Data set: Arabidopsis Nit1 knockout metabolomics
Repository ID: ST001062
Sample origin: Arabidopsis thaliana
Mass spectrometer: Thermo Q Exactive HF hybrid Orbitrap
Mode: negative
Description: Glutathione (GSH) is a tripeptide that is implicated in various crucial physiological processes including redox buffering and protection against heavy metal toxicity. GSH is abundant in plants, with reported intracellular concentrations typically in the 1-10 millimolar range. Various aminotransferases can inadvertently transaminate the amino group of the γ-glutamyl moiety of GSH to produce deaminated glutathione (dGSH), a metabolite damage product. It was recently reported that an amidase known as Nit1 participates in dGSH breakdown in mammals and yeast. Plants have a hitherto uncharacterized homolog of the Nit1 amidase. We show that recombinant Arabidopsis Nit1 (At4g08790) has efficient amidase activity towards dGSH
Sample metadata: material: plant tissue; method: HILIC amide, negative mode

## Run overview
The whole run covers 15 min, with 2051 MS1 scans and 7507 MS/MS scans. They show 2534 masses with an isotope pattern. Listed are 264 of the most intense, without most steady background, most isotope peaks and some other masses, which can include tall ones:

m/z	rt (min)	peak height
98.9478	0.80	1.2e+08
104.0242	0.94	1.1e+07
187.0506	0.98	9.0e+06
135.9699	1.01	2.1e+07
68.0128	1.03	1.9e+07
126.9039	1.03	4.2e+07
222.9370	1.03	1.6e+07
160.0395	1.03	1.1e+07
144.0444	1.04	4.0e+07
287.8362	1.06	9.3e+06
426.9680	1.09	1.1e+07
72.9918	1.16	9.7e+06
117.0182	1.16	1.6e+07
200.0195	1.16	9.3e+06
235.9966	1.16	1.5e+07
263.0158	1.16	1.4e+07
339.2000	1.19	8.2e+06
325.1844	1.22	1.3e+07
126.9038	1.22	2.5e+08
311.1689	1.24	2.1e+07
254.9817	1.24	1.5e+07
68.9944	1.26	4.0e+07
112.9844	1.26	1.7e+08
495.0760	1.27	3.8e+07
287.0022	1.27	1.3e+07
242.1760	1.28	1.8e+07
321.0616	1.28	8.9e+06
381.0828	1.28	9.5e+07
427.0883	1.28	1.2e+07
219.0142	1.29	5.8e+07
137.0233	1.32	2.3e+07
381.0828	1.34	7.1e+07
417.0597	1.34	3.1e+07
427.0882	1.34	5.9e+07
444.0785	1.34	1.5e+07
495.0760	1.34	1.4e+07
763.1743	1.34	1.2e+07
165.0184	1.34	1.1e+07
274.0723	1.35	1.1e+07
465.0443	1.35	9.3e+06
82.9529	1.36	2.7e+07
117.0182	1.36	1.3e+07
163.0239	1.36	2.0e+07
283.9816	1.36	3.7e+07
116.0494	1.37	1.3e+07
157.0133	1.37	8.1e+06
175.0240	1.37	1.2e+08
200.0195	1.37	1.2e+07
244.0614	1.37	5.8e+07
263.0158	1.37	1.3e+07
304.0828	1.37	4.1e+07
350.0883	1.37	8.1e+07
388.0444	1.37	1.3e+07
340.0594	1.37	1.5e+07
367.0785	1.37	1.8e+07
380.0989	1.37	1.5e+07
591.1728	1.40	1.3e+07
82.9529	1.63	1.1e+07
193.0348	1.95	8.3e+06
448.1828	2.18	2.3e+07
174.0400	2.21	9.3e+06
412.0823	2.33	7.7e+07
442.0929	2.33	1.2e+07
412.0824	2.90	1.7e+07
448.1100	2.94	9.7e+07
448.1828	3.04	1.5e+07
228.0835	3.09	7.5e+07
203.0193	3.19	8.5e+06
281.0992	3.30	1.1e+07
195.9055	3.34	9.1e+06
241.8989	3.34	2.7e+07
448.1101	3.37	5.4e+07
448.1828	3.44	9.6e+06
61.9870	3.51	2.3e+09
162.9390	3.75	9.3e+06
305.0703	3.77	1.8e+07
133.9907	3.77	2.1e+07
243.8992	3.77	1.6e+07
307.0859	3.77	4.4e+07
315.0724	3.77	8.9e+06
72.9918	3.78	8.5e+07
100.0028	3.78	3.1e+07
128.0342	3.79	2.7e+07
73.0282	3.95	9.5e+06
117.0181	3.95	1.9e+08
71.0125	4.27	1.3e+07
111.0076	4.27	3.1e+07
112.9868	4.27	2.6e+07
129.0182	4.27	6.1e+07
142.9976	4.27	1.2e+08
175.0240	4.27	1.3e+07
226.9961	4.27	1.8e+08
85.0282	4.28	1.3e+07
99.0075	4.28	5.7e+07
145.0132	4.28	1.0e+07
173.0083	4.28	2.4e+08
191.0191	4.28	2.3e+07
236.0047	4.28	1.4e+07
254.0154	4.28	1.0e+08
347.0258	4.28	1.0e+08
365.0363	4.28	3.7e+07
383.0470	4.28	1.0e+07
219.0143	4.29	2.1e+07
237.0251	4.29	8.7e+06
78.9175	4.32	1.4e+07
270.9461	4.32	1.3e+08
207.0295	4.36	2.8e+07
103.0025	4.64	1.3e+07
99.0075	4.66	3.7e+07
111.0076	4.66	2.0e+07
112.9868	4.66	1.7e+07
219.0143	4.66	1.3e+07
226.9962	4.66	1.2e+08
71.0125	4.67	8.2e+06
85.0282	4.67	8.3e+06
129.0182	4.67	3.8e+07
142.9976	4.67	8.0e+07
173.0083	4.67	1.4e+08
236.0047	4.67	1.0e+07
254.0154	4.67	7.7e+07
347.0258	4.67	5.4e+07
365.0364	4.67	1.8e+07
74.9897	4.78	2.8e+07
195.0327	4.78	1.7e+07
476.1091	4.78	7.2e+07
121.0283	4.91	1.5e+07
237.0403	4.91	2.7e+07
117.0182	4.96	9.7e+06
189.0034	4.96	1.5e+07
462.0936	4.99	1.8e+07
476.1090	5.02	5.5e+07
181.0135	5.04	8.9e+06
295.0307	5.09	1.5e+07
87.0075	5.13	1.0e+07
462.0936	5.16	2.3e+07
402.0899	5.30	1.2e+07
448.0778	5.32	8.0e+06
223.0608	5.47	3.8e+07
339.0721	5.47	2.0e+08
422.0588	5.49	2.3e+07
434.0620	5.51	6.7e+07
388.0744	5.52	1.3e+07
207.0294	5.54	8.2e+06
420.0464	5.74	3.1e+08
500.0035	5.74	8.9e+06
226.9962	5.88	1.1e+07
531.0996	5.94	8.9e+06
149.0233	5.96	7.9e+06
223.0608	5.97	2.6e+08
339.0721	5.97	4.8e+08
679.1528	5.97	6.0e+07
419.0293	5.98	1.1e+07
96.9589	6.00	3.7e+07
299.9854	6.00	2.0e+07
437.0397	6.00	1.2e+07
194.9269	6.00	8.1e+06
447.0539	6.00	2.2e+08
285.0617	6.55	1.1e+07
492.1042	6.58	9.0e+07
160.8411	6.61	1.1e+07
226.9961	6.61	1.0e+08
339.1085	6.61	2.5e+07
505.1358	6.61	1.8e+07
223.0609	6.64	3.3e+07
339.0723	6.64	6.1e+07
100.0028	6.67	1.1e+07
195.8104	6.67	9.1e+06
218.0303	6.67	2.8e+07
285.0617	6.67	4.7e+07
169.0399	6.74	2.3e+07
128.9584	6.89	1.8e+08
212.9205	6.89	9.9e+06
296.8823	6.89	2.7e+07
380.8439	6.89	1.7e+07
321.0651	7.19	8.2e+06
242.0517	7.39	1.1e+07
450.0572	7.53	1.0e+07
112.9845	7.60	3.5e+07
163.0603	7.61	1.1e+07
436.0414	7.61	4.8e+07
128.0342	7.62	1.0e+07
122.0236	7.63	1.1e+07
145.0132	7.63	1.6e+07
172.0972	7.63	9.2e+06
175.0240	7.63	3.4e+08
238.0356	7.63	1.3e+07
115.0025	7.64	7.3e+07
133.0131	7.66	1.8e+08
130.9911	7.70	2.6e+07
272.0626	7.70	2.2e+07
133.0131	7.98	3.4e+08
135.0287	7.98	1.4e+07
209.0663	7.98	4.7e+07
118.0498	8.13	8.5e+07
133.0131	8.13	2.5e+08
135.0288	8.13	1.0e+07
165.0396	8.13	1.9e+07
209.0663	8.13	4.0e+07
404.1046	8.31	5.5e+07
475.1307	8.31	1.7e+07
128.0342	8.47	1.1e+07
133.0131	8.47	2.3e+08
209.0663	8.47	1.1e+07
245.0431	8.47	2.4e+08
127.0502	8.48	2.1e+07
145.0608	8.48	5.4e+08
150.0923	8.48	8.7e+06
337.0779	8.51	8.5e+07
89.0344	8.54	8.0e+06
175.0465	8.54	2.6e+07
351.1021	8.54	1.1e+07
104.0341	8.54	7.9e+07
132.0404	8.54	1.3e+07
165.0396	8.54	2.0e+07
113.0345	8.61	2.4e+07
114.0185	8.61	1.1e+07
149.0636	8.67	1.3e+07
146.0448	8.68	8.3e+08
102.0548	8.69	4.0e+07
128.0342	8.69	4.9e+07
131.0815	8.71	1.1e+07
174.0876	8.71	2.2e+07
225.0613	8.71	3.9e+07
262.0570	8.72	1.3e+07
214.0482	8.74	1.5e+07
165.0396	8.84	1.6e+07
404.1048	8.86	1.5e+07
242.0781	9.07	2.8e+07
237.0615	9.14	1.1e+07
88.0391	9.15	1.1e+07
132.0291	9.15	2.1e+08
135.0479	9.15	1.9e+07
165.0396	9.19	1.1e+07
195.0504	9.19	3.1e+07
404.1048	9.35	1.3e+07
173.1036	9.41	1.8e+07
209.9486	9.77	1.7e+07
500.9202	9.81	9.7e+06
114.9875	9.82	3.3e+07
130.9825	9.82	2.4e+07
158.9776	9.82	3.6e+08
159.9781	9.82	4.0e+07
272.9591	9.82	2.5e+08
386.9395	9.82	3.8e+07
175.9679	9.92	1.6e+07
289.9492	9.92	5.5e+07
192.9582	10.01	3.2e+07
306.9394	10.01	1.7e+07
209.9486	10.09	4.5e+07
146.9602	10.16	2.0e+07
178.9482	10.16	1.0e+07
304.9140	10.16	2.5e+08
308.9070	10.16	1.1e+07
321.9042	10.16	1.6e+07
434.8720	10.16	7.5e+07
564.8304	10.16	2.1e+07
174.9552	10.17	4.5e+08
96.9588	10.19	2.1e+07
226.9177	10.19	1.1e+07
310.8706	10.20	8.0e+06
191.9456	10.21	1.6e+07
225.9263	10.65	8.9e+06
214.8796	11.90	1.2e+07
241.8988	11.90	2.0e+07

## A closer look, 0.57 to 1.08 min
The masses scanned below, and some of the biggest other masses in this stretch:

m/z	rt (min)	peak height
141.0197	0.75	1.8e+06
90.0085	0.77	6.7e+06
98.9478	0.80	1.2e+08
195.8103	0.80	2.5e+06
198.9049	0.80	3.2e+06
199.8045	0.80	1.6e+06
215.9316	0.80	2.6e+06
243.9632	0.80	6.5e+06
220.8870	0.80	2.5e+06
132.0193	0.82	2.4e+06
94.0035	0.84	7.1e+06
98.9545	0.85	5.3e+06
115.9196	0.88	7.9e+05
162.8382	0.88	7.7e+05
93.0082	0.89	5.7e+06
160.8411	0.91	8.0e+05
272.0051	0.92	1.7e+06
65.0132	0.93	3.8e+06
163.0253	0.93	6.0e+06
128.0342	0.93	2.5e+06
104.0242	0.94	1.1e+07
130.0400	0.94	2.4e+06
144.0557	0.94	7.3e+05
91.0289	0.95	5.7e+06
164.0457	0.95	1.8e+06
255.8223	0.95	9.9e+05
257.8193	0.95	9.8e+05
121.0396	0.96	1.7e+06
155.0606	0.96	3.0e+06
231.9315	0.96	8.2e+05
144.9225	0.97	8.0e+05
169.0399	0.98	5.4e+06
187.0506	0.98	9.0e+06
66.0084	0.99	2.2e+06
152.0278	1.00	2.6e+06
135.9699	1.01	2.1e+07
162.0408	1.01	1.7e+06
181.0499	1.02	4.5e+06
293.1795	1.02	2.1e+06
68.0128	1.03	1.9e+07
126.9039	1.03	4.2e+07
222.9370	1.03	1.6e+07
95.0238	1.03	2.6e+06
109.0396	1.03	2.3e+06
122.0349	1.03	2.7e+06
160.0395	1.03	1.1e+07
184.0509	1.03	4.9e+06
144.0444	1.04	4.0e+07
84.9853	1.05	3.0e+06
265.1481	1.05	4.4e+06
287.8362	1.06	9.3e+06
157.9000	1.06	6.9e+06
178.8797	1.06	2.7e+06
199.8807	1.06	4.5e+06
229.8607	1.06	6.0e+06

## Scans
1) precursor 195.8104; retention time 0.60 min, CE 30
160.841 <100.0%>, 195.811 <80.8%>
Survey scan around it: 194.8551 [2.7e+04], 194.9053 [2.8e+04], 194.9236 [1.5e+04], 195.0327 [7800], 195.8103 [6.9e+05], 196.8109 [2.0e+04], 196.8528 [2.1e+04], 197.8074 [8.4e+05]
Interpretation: Reads as inorganic or metal-containing ion. Confidence 0.80.

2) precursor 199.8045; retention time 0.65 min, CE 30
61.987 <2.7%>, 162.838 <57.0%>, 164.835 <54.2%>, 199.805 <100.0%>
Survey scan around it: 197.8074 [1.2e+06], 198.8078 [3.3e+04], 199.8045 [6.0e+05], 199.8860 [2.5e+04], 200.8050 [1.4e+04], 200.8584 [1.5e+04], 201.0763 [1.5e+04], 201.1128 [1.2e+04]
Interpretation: Reads as inorganic or metal-containing ion. A better scan would help confirm this. Confidence 0.78.

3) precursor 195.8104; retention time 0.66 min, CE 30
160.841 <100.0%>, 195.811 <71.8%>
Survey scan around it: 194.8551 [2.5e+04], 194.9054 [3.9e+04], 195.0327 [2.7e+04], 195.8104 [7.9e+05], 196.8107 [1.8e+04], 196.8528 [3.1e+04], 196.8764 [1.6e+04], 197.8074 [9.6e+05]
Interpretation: Reads as inorganic or metal-containing ion. Confidence 0.80.

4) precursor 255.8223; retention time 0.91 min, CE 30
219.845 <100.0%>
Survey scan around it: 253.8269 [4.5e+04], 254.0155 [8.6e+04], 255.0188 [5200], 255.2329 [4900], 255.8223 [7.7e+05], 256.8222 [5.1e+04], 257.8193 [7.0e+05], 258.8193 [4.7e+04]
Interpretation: Reads as inorganic or metal-containing ion. A better scan would help confirm this. Confidence 0.78.

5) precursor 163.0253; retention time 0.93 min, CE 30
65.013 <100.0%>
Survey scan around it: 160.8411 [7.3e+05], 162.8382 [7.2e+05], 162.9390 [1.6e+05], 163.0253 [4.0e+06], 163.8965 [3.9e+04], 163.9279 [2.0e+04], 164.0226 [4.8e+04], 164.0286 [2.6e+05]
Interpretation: Best ion formula, uncertain: C5H7O6-. This ion alone may not settle the call. Some main peaks are unassigned, so the spectrum may be mixed.

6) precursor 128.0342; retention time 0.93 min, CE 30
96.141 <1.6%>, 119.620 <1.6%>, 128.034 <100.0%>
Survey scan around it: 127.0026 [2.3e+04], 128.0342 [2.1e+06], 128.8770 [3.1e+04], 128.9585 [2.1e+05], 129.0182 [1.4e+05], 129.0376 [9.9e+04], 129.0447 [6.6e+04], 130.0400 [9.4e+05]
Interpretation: Best ion formula, uncertain: C5H6NO3-. A better scan would help confirm this.

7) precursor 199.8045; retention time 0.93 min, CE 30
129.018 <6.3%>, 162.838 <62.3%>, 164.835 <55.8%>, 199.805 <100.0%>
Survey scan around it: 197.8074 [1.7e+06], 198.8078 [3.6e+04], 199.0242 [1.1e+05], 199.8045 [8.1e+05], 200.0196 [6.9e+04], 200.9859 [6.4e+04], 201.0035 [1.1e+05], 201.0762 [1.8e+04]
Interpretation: Reads as inorganic or metal-containing ion. A better scan would help confirm this. Confidence 0.78.

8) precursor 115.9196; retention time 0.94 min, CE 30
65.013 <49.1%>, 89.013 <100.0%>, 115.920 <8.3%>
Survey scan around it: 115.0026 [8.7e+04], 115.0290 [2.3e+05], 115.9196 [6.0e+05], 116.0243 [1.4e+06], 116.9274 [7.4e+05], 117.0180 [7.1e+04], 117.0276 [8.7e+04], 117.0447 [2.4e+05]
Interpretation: Reads as inorganic or metal-containing ion. A better scan would help confirm this. Confidence 0.56. The spectrum may be mixed.

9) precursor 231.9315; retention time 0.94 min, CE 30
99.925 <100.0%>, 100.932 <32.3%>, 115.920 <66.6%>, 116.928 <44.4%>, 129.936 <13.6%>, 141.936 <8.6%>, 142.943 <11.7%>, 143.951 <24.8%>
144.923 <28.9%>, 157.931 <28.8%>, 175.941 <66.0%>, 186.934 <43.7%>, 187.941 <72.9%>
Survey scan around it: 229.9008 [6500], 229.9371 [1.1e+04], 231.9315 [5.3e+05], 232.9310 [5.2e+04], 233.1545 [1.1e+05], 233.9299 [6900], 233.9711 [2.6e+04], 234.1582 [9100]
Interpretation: Reads as inorganic or metal-containing ion. Confidence 0.80.

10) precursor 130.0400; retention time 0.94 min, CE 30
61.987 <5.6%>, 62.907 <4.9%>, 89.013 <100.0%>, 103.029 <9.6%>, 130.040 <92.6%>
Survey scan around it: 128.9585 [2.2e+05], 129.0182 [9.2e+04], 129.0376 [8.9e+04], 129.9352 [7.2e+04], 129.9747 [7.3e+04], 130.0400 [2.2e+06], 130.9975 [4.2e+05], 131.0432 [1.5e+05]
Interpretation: C7H4N3-; most likely C7H5N3 as [M-H]-. No structure assigned. Confidence 0.86.

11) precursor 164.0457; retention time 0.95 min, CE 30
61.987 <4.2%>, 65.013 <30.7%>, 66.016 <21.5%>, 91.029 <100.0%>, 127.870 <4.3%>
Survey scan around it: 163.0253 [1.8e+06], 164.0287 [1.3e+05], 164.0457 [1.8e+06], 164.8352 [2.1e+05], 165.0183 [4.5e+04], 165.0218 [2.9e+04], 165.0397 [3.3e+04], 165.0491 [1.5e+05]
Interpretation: Best ion formula, uncertain: C7H6N3O2-. This ion alone may not settle the call. Confidence 0.79.
Assigned peaks:
  91.029: C5H3N2- (C2H3NO2 lost)
  65.013: C3HN2- (C4H5NO2 lost)

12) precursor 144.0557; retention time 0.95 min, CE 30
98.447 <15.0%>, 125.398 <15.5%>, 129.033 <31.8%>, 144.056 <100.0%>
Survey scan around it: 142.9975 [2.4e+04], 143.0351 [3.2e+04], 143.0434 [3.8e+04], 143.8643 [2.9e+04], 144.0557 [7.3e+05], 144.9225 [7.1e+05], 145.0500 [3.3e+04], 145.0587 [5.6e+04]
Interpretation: C8H6N3-; most likely C8H7N3 as [M-H]-. No structure assigned. A better scan would help confirm this. Confidence 0.78.

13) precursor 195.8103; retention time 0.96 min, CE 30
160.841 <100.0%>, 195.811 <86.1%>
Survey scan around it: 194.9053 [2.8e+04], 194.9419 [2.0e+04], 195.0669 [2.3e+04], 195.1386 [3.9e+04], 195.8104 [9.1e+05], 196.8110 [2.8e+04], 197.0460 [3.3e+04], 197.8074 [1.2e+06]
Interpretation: Reads as inorganic or metal-containing ion. A better scan would help confirm this. Confidence 0.78.

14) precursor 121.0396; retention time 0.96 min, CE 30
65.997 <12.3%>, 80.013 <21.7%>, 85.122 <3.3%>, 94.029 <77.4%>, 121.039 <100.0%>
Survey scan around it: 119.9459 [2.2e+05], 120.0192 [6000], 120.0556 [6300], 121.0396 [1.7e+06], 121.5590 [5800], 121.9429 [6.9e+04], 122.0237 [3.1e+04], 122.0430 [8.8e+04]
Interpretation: C6H5N2O-; most likely C6H6N2O as [M-H]-. No structure assigned. Confidence 0.87.
Assigned peaks:
  121.039: C6H5N2O- precursor
  94.029: C5H4NO- (HCN lost)
  80.013: C4H2NO- (C2H3N lost)
  65.997: C3NO- (C3H5N lost)

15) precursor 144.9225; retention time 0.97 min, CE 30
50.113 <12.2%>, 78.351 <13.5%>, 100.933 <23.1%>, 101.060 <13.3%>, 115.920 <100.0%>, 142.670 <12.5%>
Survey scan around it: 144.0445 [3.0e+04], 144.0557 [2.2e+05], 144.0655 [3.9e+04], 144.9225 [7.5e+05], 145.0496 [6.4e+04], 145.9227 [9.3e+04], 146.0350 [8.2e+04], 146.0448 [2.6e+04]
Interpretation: Reads as inorganic or metal-containing ion. Confidence 0.80.

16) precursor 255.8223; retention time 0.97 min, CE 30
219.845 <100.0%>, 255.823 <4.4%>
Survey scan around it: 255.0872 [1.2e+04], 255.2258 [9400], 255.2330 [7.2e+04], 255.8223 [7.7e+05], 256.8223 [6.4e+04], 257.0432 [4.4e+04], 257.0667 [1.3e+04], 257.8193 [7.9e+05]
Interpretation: Reads as inorganic or metal-containing ion. A better scan would help confirm this. Confidence 0.78.

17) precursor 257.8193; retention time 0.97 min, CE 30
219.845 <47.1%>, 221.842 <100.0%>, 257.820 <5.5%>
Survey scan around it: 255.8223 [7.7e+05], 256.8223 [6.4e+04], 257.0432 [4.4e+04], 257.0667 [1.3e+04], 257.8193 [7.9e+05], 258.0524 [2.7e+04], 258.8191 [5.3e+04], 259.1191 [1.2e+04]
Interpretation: Reads as inorganic or metal-containing ion. Confidence 0.80.

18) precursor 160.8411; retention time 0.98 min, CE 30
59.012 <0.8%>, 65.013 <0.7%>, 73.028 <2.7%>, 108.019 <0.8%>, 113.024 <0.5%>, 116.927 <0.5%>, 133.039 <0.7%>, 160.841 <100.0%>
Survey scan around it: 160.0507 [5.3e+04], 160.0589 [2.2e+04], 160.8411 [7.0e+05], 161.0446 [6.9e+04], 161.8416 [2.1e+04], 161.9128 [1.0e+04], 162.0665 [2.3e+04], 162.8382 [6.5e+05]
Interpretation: Reads as inorganic or metal-containing ion. A better scan would help confirm this. Confidence 0.77.

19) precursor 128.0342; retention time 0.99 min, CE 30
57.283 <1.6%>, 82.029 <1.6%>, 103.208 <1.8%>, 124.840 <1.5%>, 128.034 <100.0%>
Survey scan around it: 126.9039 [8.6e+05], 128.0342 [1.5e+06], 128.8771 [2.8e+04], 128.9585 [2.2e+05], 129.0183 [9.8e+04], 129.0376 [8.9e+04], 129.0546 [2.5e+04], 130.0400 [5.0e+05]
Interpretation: Ion formula C5H6NO3-; adduct and structure open.

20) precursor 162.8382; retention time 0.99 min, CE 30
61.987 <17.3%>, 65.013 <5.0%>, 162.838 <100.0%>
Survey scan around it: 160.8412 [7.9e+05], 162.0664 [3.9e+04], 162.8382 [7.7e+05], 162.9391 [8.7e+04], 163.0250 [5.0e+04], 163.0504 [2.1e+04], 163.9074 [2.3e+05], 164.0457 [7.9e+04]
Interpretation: Reads as inorganic or metal-containing ion. A better scan would help confirm this. Confidence 0.78.

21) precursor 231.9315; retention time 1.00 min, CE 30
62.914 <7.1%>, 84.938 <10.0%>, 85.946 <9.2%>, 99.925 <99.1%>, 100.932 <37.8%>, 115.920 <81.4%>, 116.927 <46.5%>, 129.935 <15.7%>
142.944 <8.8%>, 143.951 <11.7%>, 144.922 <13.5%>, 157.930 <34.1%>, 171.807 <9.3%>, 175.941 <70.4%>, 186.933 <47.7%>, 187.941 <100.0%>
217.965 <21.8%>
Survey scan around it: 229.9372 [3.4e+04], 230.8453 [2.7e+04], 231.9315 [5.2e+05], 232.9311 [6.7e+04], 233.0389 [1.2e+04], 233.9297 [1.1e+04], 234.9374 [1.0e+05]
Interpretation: Reads as inorganic or metal-containing ion. Confidence 0.80.

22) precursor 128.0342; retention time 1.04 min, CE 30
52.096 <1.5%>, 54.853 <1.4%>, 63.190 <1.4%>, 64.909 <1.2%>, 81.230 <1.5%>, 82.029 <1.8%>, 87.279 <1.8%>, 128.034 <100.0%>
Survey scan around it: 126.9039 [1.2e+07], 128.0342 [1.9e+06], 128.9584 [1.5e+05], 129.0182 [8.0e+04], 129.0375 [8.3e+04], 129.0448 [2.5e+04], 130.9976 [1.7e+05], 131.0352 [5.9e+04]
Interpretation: Ion formula C5H6NO3-; adduct and structure open.

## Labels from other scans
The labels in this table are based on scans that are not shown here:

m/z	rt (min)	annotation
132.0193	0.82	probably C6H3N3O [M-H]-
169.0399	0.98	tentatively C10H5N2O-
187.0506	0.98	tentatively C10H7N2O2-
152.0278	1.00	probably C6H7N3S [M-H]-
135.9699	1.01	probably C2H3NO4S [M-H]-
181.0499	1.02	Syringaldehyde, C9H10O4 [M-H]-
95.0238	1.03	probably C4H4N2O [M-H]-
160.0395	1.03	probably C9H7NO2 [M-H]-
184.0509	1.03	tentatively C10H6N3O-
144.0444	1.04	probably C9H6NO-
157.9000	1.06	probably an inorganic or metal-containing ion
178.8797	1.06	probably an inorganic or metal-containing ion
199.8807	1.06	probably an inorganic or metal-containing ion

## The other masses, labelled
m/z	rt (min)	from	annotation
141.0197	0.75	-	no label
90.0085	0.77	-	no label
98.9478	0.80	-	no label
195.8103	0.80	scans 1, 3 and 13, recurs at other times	probably an inorganic or metal-containing ion (perhaps background, or a peak's tail)
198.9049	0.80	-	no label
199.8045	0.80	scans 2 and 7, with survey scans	probably an isotope peak of 197.8074
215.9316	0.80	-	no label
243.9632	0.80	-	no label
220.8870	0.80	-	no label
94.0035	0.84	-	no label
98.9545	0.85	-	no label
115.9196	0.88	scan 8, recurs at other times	probably an inorganic or metal-containing ion (perhaps background, or a peak's tail)
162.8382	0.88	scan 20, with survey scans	probably an isotope peak of 160.8411
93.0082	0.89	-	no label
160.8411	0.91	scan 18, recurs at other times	probably an inorganic or metal-containing ion (perhaps background, or a peak's tail)
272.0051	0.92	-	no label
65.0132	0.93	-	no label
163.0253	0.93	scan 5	tentatively C5H7O6- (the spectrum may be mixed)
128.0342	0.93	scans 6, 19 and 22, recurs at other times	tentatively C5H6NO3- (perhaps background, or a peak's tail)
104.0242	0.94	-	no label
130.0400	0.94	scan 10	probably C7H5N3 [M-H]-
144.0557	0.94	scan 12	probably C8H7N3 [M-H]-
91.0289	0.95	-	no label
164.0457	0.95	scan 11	tentatively C7H6N3O2-
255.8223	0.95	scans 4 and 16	probably an inorganic or metal-containing ion
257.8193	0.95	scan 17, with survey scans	probably an isotope peak of 255.8223
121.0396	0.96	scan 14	probably C6H6N2O [M-H]-
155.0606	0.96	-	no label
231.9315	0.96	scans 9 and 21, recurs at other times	probably an inorganic or metal-containing ion (perhaps background, or a peak's tail)
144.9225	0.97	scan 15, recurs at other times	probably an inorganic or metal-containing ion (perhaps background, or a peak's tail)
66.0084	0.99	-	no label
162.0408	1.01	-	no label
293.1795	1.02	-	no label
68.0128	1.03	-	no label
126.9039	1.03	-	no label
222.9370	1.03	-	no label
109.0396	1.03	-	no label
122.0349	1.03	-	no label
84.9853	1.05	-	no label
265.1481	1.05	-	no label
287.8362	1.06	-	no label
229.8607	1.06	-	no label